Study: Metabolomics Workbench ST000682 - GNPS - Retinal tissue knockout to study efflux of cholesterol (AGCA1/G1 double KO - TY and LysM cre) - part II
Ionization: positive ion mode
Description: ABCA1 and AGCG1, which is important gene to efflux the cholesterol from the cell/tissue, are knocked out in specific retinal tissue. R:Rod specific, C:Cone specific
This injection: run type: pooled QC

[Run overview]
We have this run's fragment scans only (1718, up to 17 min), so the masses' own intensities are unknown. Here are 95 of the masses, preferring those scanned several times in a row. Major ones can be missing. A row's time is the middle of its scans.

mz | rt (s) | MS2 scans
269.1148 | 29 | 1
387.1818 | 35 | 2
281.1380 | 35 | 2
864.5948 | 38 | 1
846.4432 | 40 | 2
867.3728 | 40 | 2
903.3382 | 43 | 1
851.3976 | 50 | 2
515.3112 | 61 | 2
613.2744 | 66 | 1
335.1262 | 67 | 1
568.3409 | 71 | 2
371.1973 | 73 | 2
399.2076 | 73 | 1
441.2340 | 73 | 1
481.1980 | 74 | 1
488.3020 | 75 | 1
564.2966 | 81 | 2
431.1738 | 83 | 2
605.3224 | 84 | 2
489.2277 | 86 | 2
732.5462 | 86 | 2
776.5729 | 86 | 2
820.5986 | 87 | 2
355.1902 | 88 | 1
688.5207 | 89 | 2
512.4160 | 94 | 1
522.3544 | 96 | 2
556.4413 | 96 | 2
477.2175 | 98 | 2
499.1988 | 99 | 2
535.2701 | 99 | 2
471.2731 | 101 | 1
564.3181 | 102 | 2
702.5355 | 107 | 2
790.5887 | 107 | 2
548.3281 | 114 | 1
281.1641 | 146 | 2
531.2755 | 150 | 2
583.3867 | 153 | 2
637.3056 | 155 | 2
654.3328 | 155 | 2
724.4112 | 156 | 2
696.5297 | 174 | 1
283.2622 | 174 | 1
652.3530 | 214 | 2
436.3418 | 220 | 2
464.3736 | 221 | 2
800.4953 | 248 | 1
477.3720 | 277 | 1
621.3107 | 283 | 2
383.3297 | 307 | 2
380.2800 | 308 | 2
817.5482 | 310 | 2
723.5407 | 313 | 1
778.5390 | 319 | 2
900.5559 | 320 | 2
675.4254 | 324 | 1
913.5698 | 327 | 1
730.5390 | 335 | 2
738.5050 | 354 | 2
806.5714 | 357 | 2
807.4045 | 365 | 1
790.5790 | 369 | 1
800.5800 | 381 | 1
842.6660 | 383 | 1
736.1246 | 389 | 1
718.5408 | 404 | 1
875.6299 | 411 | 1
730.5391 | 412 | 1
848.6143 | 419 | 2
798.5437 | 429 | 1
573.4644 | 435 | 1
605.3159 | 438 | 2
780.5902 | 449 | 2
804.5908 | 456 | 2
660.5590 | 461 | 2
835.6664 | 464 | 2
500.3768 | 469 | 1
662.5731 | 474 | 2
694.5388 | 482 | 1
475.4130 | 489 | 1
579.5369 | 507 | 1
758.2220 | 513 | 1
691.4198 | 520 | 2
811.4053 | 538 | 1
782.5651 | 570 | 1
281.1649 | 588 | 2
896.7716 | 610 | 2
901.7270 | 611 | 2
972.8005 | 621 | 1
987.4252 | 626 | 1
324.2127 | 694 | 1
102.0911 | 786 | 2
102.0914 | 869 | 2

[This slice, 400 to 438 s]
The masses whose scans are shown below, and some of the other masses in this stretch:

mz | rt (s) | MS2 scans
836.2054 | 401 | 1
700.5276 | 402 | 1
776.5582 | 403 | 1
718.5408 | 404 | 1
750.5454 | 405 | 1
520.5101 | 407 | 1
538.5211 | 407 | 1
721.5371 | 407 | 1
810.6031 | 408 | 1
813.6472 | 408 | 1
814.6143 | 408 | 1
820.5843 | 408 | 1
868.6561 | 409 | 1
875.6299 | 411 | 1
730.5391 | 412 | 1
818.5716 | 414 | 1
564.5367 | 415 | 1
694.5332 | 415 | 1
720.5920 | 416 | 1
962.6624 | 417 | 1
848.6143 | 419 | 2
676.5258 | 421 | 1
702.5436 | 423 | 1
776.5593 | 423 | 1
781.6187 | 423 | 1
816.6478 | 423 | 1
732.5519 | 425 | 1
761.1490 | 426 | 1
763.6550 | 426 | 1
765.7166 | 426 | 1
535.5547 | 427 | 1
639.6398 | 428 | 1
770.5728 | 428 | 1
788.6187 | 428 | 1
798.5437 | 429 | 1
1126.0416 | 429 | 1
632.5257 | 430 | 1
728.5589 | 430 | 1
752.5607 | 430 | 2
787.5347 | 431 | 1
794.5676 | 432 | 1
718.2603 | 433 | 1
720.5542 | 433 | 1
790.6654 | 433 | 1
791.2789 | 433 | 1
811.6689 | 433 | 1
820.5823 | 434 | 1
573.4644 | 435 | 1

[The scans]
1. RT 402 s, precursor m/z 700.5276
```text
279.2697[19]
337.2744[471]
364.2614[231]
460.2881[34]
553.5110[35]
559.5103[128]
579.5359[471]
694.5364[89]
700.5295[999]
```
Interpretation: Composition C39H75NO7P+; not identified further. (p = 1.00). Class: Glycerophospholipids.
Peaks: 700.5295 C39H75NO7P+ (precursor); 579.5359 C37H71O4+; 559.5103 C37H67O3+; 337.2744 C21H37O3+; 279.2697 C19H35O+

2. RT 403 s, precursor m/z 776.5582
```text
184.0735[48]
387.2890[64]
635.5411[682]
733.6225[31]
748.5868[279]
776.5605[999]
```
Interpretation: Composition C45H79NO7P+; not identified further. (p = 0.99). Class: Glycerophospholipids.
Peaks: 776.5605 C45H79NO7P+ (precursor); 635.5411 C43H71O3+; 387.2890 C25H39O3+; 184.0735 C5H15NO4P+

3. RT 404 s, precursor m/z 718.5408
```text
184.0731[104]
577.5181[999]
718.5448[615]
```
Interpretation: Level 4: C39H77NO8P+.
Peaks: 718.5448 C39H77NO8P+ (precursor); 577.5181 C37H69O4+; 184.0731 C5H15NO4P+

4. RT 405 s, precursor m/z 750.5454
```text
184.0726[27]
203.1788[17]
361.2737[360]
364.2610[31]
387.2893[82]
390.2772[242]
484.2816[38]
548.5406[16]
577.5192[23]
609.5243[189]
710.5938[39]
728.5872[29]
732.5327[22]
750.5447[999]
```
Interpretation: Composition C43H77NO7P+; not identified further. (p = 0.99). Class: Glycerophospholipids.
Peaks: 750.5447 C43H77NO7P+ (precursor); 732.5327 C43H75NO6P+; 609.5243 C41H69O3+; 577.5192 C37H69O4+; 548.5406 C36H70NO2+; 484.2816 C25H43NO6P+; 387.2893 C25H39O3+; 361.2737 C23H37O3+; 203.1788 C15H23+; 184.0726 C5H15NO4P+

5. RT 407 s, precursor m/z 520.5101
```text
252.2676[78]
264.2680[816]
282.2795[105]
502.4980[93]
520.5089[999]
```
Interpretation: Composition C34H66NO2+; not identified further. (p = 1.00). Class: Sphingolipids.
Peaks: 520.5089 C34H66NO2+ (precursor); 502.4980 C34H64NO+; 282.2795 C18H36NO+; 264.2680 C18H34N+; 252.2676 C17H34N+

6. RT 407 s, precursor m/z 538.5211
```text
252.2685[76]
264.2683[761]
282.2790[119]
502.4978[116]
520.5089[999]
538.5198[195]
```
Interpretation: Fragments are those of a ceramide. Mass fits Cer 18:1;O2/16:0, C34H67NO3, as [M+H]+.
Peaks: 538.5198 C34H68NO3+ (precursor); 520.5089 C34H66NO2+; 502.4978 C34H64NO+; 282.2790 C18H36NO+; 264.2683 C18H34N+; 252.2685 C17H34N+

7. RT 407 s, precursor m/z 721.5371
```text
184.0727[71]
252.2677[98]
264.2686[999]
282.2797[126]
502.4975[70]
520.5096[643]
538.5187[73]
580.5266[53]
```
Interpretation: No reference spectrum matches. Ranked ion formulas (unconfirmed): C41H73N2O8+ 0.20.

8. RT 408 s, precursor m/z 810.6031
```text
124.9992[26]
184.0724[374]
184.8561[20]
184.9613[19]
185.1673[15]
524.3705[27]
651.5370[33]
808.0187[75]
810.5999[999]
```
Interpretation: PC 38:4, C46H84NO8P, [M+H]+; phosphatidylcholine by its class-specific fragments.
Peaks: 810.5999 C46H85NO8P+ (precursor); 651.5370 C43H71O4+; 524.3705 C26H55NO7P+; 184.0724 C5H15NO4P+; 124.9992 C2H6O4P+

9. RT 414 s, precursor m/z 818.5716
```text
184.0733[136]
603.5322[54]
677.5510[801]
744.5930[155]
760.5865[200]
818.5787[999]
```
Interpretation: Formula only (level 4): ion C47H81NO8P+; adduct uncertain.
Peaks: 818.5787 C47H81NO8P+ (precursor); 677.5510 C45H73O4+; 603.5322 C39H71O4+; 184.0733 C5H15NO4P+

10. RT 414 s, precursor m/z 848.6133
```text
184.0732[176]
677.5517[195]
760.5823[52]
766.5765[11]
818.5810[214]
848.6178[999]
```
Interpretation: Level 4: C49H87NO8P+.
Peaks: 848.6178 C49H87NO8P+ (precursor); 818.5810 C48H83O8P+•; 766.5765 C44H81NO7P+; 184.0732 C5H15NO4P+

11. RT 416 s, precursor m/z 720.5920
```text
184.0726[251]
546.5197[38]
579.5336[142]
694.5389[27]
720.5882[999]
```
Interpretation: [M+H]+ of PC O-32:0, C40H82NO7P (rule-based lipid annotation).
Peaks: 720.5882 C40H83NO7P+ (precursor); 579.5336 C37H71O4+; 184.0726 C5H15NO4P+

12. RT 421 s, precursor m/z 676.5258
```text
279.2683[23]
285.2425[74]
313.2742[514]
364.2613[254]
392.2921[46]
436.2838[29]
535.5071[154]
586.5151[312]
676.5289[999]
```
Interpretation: Level 3: C37H74NO7P | [M+H]+ | PE O-32:1 or isomer. Belongs to ether phosphatidylethanolamine.
Peaks: 676.5289 C37H75NO7P+ (precursor); 392.2921 C20H43NO4P+; 313.2742 C19H37O3+; 285.2425 C17H33O3+

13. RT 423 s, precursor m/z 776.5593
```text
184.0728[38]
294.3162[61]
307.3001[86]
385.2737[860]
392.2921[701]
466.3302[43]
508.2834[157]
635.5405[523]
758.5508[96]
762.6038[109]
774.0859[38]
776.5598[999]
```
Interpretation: Composition C45H79NO7P+; not identified further. (p = 1.00). Class: Glycerophospholipids.
Peaks: 776.5598 C45H79NO7P+ (precursor); 758.5508 C45H77NO6P+; 635.5405 C43H71O3+; 508.2834 C27H43NO6P+; 307.3001 C21H39O+; 294.3162 C20H40N+; 184.0728 C5H15NO4P+

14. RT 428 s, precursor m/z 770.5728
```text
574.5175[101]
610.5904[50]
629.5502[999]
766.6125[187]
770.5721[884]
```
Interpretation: [M+H]+ of PE 38:3, C43H80NO8P (rule-based lipid annotation).
Peaks: 770.5721 C43H81NO8P+ (precursor); 629.5502 C41H73O4+; 610.5904 C42H76NO+; 574.5175 C37H68NO3+

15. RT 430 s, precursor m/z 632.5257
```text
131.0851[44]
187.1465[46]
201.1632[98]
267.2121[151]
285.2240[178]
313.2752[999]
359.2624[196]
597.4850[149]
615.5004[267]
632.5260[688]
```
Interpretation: Composition C39H70NO5+; not identified further. (p = 0.99). Class: Glycerolipids.
Peaks: 632.5260 C39H70NO5+ (precursor); 615.5004 C39H67O5+; 597.4850 C39H65O4+; 313.2752 C19H37O3+; 267.2121 C20H27+; 201.1632 C15H21+; 131.0851 C10H11+

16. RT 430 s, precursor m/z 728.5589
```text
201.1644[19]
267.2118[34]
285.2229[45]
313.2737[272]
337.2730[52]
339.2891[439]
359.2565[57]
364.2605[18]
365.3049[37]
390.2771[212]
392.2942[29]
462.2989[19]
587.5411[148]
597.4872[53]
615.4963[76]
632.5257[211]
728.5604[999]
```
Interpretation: Ion C41H79NO7P+, likely [M+H]+ of C41H78NO7P; structure open. (p = 0.98). Class: Glycerophospholipids.
Peaks: 728.5604 C41H79NO7P+ (precursor); 587.5411 C39H71O3+; 462.2989 C23H45NO6P+; 365.3049 C23H41O3+; 364.2605 C18H39NO4P+; 359.2565 C23H35O3+; 339.2891 C21H39O3+; 337.2730 C21H37O3+; 313.2737 C19H37O3+; 285.2229 C20H29O+; 267.2118 C20H27+; 201.1644 C15H21+

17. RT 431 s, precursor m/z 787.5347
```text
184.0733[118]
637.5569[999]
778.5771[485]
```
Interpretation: Tentative composition C44H76NaO10+. (p = 0.68)

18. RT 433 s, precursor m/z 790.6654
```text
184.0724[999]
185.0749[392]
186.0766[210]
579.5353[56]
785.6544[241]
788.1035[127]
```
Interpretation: [M+H]+ of PC O-37:0, C45H92NO7P (rule-based lipid annotation). Only the total of carbons and double bonds is known.
Peaks: 579.5353 C37H71O4+; 184.0724 C5H15NO4P+

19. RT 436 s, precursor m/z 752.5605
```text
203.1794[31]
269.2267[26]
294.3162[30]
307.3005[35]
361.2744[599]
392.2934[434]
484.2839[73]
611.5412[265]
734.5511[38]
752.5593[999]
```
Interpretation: Composition C43H79NO7P+; not identified further. (p = 0.99). Class: Glycerophospholipids.
Peaks: 752.5593 C43H79NO7P+ (precursor); 734.5511 C43H77NO6P+; 611.5412 C41H71O3+; 484.2839 C25H43NO6P+; 361.2744 C23H37O3+; 307.3005 C21H39O+; 294.3162 C20H40N+; 269.2267 C20H29+; 203.1794 C15H23+

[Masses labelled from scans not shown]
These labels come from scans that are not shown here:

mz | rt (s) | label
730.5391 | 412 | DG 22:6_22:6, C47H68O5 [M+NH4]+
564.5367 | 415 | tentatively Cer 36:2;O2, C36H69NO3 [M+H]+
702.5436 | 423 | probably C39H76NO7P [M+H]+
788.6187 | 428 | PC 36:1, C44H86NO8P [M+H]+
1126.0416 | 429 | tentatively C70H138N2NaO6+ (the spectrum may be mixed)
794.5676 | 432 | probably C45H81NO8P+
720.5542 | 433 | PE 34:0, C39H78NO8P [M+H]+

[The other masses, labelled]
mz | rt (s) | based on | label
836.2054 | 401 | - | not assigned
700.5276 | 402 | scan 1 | C39H75NO7P+
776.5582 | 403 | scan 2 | C45H79NO7P+
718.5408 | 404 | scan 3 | C39H77NO8P+
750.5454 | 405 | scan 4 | C43H77NO7P+
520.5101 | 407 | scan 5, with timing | probably [M+H-H2O]+ of the molecule that gives 538.5211 (Cer 18:1;O2/16:0)
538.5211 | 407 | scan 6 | Cer 18:1;O2/16:0, C34H67NO3 [M+H]+
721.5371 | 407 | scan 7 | not assigned
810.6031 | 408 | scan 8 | PC 38:4, C46H84NO8P [M+H]+
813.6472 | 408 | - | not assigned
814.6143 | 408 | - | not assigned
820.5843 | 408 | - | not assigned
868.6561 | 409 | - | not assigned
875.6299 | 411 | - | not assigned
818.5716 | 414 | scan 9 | C47H81NO8P+
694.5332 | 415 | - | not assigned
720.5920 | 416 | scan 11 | PC O-32:0, C40H82NO7P [M+H]+
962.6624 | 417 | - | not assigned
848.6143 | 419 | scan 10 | C49H87NO8P+
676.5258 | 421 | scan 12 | tentatively PE O-32:1 or an isomer, C37H74NO7P [M+H]+
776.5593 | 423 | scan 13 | C45H79NO7P+
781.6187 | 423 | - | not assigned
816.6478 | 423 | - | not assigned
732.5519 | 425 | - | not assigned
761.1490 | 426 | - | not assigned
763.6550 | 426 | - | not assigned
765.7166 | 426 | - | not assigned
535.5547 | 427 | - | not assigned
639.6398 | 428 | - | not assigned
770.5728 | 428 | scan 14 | PE 38:3, C43H80NO8P [M+H]+
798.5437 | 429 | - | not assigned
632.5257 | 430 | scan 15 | C39H70NO5+
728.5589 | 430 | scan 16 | probably C41H78NO7P [M+H]+
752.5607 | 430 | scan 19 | C43H79NO7P+
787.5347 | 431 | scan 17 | tentatively C44H76NaO10+
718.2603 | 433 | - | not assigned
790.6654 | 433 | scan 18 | PC O-37:0, C45H92NO7P [M+H]+
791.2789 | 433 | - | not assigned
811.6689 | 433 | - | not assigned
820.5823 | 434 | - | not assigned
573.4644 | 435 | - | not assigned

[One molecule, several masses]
- At 407 s, 2 masses probably come from one molecule, Cer 18:1;O2/16:0 (C34H67NO3): 538.5211 [M+H]+ and 520.5101 [M+H-H2O]+.